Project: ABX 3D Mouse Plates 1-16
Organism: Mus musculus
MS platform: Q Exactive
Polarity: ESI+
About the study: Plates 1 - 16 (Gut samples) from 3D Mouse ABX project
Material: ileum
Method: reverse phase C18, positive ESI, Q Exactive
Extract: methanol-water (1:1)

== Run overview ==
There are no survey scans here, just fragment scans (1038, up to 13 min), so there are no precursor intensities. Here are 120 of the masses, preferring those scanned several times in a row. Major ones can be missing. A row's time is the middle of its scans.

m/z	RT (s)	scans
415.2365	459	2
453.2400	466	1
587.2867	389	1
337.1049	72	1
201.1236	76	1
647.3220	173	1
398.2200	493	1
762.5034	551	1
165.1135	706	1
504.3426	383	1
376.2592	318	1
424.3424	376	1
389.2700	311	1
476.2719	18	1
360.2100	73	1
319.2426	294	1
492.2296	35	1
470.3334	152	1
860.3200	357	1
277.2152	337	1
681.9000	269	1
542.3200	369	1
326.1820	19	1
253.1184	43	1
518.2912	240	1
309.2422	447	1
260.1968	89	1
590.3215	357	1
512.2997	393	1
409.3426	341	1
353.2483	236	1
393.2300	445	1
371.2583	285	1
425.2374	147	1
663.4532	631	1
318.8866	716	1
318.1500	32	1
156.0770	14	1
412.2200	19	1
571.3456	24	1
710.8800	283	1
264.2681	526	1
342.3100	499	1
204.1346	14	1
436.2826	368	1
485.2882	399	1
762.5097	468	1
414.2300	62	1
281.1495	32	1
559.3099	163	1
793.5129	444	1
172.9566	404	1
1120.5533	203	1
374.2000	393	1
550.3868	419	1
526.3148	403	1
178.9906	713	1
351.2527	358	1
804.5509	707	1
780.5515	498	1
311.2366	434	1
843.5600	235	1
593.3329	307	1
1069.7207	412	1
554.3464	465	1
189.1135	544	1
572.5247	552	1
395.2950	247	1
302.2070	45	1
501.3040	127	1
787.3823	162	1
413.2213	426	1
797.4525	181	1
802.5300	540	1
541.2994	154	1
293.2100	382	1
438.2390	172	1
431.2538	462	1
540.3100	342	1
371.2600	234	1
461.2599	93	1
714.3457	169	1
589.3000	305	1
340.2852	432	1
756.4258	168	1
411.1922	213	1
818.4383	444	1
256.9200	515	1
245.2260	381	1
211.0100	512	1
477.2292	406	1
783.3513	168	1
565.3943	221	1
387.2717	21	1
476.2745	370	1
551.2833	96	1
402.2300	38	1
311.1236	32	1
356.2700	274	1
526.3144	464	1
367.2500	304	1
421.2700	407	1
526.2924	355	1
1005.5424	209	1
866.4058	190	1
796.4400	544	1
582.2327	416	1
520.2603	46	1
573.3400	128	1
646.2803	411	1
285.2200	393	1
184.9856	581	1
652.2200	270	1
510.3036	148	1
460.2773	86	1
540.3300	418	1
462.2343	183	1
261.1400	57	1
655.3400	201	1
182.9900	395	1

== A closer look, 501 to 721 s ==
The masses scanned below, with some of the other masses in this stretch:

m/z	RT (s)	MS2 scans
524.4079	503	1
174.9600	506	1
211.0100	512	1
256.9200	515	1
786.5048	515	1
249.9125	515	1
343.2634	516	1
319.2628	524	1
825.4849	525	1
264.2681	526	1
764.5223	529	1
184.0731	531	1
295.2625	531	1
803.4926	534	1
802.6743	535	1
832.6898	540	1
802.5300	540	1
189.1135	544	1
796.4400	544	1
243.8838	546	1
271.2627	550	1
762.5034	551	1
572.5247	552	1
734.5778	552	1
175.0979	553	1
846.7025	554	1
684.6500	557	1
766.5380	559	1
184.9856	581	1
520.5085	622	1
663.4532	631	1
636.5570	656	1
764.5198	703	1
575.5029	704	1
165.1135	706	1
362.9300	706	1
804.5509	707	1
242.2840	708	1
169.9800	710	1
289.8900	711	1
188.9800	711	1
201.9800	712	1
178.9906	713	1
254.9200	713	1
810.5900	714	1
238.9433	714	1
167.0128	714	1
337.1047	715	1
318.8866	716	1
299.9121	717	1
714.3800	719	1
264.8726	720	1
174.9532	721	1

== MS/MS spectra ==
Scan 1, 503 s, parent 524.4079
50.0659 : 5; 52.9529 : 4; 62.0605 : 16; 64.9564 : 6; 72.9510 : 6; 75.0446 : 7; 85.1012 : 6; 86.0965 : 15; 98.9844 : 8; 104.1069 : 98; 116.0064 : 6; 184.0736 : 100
Composition C27H59NO6P+; not identified further.
Annotated peaks: m/z 62.0605 C2H8NO+; m/z 75.0446 C3H7O2+; m/z 85.1012 C6H13+; m/z 86.0965 C5H12N+; m/z 98.9844 H4O4P+; m/z 104.1069 C5H14NO+; m/z 184.0736 C5H15NO4P+

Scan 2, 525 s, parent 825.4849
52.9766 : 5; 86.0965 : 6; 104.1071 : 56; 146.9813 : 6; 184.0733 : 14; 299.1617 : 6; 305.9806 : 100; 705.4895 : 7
Low-mass fragments fit 104.1071 C5H14NO+, 86.0965 C5H12N+. No confident formula. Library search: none.

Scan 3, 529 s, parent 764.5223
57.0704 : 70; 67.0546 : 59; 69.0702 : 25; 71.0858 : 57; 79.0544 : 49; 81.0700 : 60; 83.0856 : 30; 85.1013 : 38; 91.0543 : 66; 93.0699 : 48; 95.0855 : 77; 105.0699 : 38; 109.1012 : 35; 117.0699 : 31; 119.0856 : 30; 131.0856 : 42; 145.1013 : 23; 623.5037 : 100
phosphatidylethanolamine; PE 38:6; C43H74NO8P; [M+H]+.
Annotated peaks: m/z 57.0704 C4H9+; m/z 67.0546 C5H7+; m/z 69.0702 C5H9+; m/z 71.0858 C5H11+; m/z 79.0544 C6H7+; m/z 81.0700 C6H9+; m/z 83.0856 C6H11+; m/z 85.1013 C6H13+; m/z 91.0543 C7H7+; m/z 93.0699 C7H9+; m/z 95.0855 C7H11+; m/z 105.0699 C8H9+; m/z 109.1012 C8H13+; m/z 117.0699 C9H9+; m/z 119.0856 C9H11+; m/z 131.0856 C10H11+; m/z 145.1013 C11H13+; m/z 623.5037 C41H67O4+

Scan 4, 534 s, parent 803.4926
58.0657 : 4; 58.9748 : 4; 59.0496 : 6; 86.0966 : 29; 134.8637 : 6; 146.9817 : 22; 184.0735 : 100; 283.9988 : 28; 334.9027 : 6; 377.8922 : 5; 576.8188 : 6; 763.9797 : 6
Low-mass fragments fit 86.0966 C5H12N+, 59.0496 C3H7O+. No confident formula. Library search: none.

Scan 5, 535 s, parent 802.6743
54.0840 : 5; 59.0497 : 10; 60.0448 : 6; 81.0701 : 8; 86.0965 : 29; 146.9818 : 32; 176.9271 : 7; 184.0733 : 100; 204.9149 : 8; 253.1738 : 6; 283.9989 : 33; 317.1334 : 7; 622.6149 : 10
Low-mass fragments fit 86.0965 C5H12N+, 81.0701 C6H9+, 60.0448 C2H6NO+, 59.0497 C3H7O+. No confident formula. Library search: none.

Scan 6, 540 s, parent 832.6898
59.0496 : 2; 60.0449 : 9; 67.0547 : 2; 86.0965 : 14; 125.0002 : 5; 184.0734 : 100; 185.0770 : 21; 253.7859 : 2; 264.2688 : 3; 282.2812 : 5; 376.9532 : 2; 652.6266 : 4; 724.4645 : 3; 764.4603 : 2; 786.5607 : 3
Low-mass fragments fit 86.0965 C5H12N+, 60.0449 C2H6NO+. No confident formula. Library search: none.

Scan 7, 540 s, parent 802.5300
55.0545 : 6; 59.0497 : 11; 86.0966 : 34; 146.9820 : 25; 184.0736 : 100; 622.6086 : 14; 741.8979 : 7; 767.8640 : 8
Ion formula probably C44H78NNaO8P+. Class: Glycerophospholipids.
Annotated peaks: m/z 55.0545 C4H7+; m/z 59.0497 C3H7O+; m/z 86.0966 C5H12N+; m/z 146.9820 C2H5NaO4P+

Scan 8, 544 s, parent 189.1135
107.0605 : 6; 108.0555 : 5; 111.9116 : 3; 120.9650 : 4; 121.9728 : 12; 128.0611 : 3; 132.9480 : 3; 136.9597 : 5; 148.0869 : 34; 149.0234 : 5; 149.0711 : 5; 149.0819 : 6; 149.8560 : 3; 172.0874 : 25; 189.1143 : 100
Ion formula probably C10H13N4+.
Annotated peaks: m/z 107.0605 C6H7N2+ (C4H6N2 lost); m/z 108.0555 C5H6N3+ (C5H7N lost); m/z 148.0869 C8H10N3+ (C2H3N lost); m/z 149.0819 C7H9N4+ (C3H4 lost); m/z 172.0874 C10H10N3+ (NH3 lost); m/z 189.1143 C10H13N4+ precursor

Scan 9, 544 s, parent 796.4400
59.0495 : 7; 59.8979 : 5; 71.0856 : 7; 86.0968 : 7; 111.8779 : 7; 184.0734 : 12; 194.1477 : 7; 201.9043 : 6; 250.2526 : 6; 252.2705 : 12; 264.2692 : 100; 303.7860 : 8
Low-mass fragments fit 86.0968 C5H12N+, 71.0856 C5H11+, 59.0495 C3H7O+. No confident formula. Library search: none.

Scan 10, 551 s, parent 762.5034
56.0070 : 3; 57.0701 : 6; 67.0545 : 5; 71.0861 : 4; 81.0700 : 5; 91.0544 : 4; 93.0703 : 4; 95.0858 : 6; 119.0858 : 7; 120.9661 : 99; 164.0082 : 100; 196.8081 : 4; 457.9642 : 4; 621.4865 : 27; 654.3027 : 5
C41H74NNaO8P+; most likely C41H74NO8P as [M+Na]+. No structure assigned.
Annotated peaks: m/z 57.0701 C4H9+; m/z 67.0545 C5H7+; m/z 71.0861 C5H11+; m/z 81.0700 C6H9+; m/z 91.0544 C7H7+; m/z 95.0858 C7H11+; m/z 119.0858 C9H11+; m/z 164.0082 C2H8NNaO4P+

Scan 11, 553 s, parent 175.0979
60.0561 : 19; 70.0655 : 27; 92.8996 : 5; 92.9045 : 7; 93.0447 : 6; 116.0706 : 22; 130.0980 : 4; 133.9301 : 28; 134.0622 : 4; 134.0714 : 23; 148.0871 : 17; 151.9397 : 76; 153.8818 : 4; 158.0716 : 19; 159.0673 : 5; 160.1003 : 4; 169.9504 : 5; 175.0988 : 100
Ion formula probably C9H11N4+. This spectrum alone may not be enough to confirm it.

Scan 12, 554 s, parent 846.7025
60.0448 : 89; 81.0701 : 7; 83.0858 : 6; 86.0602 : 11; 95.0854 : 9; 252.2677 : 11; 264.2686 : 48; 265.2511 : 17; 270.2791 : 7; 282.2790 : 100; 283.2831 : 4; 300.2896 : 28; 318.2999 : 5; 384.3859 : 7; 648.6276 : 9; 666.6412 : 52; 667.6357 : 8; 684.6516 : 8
C48H96NO10+; most likely C48H95NO10 as [M+H]+. No structure assigned.
Annotated peaks: m/z 60.0448 C2H6NO+; m/z 81.0701 C6H9+; m/z 83.0858 C6H11+; m/z 86.0602 C4H8NO+; m/z 95.0854 C7H11+; m/z 252.2677 C17H34N+; m/z 264.2686 C18H34N+; m/z 270.2791 C17H36NO+; m/z 282.2790 C18H36NO+; m/z 300.2896 C18H38NO2+; m/z 318.2999 C18H40NO3+; m/z 384.3859 C24H50NO2+; m/z 648.6276 C42H82NO3+; m/z 666.6412 C42H84NO4+; m/z 684.6516 C42H86NO5+

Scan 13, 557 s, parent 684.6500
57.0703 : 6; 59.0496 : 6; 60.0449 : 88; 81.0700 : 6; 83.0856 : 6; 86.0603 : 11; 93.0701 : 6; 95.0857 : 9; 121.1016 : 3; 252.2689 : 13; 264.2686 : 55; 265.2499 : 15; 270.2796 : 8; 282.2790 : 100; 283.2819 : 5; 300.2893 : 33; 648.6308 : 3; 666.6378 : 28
Composition C42H86NO5+; not identified further.
Annotated peaks: m/z 57.0703 C4H9+; m/z 59.0496 C3H7O+; m/z 60.0449 C2H6NO+; m/z 81.0700 C6H9+; m/z 83.0856 C6H11+; m/z 86.0603 C4H8NO+; m/z 93.0701 C7H9+; m/z 95.0857 C7H11+; m/z 252.2689 C17H34N+; m/z 264.2686 C18H34N+; m/z 270.2796 C17H36NO+; m/z 282.2790 C18H36NO+; m/z 300.2893 C18H38NO2+; m/z 666.6378 C42H84NO4+ (H2O lost)

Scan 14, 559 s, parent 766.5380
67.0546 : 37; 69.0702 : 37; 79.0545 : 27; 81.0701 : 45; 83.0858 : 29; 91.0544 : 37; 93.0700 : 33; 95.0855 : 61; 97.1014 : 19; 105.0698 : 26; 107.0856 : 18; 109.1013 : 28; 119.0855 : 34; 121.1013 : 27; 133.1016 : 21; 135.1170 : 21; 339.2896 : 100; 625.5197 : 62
Level 3: PE 38:5 | C43H76NO8P | [M+H]+.
Annotated peaks: m/z 67.0546 C5H7+; m/z 69.0702 C5H9+; m/z 79.0545 C6H7+; m/z 81.0701 C6H9+; m/z 83.0858 C6H11+; m/z 91.0544 C7H7+; m/z 93.0700 C7H9+; m/z 95.0855 C7H11+; m/z 97.1014 C7H13+; m/z 105.0698 C8H9+; m/z 107.0856 C8H11+; m/z 109.1013 C8H13+; m/z 119.0855 C9H11+; m/z 121.1013 C9H13+; m/z 133.1016 C10H13+; m/z 135.1170 C10H15+; m/z 339.2896 C21H39O3+; m/z 625.5197 C41H69O4+

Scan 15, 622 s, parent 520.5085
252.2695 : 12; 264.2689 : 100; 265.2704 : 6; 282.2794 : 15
Likely the lipid Cer 34:1;O2 (C34H67NO3, [M+H-H2O]+).
Annotated peaks: m/z 252.2695 C17H34N+; m/z 264.2689 C18H34N+; m/z 282.2794 C18H36NO+

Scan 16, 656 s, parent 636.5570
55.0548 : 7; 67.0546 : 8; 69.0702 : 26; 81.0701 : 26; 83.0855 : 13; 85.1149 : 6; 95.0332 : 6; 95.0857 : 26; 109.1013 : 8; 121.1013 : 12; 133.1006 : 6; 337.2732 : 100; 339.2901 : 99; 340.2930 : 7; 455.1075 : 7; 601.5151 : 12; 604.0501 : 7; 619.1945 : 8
[M+NH4]+ of DG 18:1_18:2, C39H70O5 (rule-based lipid annotation). Chain lengths come from the fragments; sn-positions and double-bond positions are open.
Annotated peaks: m/z 55.0548 C4H7+; m/z 67.0546 C5H7+; m/z 69.0702 C5H9+; m/z 81.0701 C6H9+; m/z 83.0855 C6H11+; m/z 95.0332 C2H7O4+; m/z 95.0857 C7H11+; m/z 109.1013 C8H13+; m/z 121.1013 C9H13+; m/z 133.1006 C10H13+; m/z 337.2732 C21H37O3+; m/z 339.2901 C21H39O3+

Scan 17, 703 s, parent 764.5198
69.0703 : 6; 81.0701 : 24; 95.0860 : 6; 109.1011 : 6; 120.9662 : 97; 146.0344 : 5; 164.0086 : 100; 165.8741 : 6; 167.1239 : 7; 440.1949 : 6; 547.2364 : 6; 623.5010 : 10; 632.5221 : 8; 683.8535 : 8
Lipid PE 36:3 (C41H76NO8P, [M+Na]+); chains and positions are not fixed.
Annotated peaks: m/z 69.0703 C5H9+; m/z 81.0701 C6H9+; m/z 95.0860 C7H11+; m/z 109.1011 C8H13+; m/z 164.0086 C2H8NNaO4P+; m/z 623.5010 C39H68NaO4+; m/z 632.5221 C37H71NNaO5+

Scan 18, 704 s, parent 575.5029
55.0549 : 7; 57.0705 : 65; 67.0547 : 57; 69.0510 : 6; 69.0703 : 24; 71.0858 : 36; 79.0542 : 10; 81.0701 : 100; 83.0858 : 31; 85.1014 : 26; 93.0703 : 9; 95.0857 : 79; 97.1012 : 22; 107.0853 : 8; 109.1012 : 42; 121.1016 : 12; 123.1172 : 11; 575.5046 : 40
Composition C37H67O4+; not identified further.
Annotated peaks: m/z 55.0549 C4H7+; m/z 57.0705 C4H9+; m/z 67.0547 C5H7+; m/z 69.0703 C5H9+; m/z 71.0858 C5H11+; m/z 79.0542 C6H7+; m/z 81.0701 C6H9+; m/z 83.0858 C6H11+; m/z 85.1014 C6H13+; m/z 93.0703 C7H9+; m/z 95.0857 C7H11+; m/z 97.1012 C7H13+; m/z 107.0853 C8H11+; m/z 109.1012 C8H13+; m/z 121.1016 C9H13+; m/z 123.1172 C9H15+; m/z 575.5046 C37H67O4+ precursor

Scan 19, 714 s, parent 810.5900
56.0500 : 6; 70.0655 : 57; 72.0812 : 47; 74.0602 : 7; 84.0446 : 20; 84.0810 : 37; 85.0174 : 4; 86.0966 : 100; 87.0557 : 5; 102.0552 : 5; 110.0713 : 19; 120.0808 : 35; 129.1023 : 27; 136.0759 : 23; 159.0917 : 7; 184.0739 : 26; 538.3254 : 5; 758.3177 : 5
Low-mass fragments fit 159.0917 C10H11N2+, 136.0759 C8H10NO+, 129.1023 C6H13N2O+, 120.0808 C8H10N+, 110.0713 C5H8N3+, 86.0966 C5H12N+, 84.0810 C5H10N+, 84.0446 C4H6NO+, 74.0602 C3H8NO+, 72.0812 C4H10N+, 70.0655 C4H8N+, 56.0500 C3H6N+. No confident formula. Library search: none.

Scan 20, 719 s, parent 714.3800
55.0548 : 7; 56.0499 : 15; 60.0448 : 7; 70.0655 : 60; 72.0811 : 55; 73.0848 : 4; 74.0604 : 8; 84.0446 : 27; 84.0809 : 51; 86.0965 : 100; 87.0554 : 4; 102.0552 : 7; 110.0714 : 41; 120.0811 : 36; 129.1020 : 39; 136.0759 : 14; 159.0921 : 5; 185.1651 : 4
Low-mass fragments fit 159.0921 C10H11N2+, 136.0759 C8H10NO+, 120.0811 C8H10N+, 110.0714 C5H8N3+, 102.0552 C4H8NO2+, 86.0965 C5H12N+, 84.0809 C5H10N+, 84.0446 C4H6NO+, 74.0604 C3H8NO+, 72.0811 C4H10N+, 70.0655 C4H8N+, 60.0448 C2H6NO+, 56.0499 C3H6N+, 55.0548 C4H7+. No confident formula. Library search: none.

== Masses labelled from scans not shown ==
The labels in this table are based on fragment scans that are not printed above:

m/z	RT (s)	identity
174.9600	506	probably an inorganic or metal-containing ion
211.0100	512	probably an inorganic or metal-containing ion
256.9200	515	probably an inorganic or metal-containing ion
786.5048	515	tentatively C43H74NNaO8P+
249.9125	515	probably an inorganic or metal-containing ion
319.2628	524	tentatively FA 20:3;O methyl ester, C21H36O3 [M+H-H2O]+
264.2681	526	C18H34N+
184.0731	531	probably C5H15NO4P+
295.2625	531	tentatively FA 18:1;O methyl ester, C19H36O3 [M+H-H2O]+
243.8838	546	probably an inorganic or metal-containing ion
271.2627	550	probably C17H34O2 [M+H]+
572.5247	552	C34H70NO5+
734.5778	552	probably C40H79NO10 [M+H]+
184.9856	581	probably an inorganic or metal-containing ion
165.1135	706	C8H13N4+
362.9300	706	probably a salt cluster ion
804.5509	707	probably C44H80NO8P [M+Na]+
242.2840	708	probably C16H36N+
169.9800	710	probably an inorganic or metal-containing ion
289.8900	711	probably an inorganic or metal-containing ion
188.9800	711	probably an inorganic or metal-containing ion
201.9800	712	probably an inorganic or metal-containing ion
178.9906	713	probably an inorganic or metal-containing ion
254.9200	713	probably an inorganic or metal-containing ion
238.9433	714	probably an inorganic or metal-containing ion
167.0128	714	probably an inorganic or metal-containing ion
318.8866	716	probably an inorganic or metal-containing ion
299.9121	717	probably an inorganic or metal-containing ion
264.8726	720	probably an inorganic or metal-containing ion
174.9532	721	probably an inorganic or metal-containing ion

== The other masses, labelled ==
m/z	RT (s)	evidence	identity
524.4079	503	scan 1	C27H59NO6P+
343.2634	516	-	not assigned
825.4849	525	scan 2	not assigned
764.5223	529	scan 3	PE 38:6, C43H74NO8P [M+H]+
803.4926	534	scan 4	not assigned
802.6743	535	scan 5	not assigned
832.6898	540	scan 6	not assigned
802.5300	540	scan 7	tentatively C44H78NNaO8P+
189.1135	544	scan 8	tentatively C10H13N4+
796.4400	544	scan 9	not assigned
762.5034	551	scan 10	probably C41H74NO8P [M+Na]+
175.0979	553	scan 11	tentatively C9H11N4+
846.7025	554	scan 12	probably C48H95NO10 [M+H]+
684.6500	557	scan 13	C42H86NO5+
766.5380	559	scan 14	PE 38:5, C43H76NO8P [M+H]+
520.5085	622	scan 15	likely Cer 34:1;O2, C34H67NO3 [M+H-H2O]+
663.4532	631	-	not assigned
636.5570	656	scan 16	DG 18:1_18:2, C39H70O5 [M+NH4]+
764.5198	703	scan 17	PE 36:3, C41H76NO8P [M+Na]+
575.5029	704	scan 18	C37H67O4+
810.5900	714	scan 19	not assigned
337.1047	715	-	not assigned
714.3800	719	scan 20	not assigned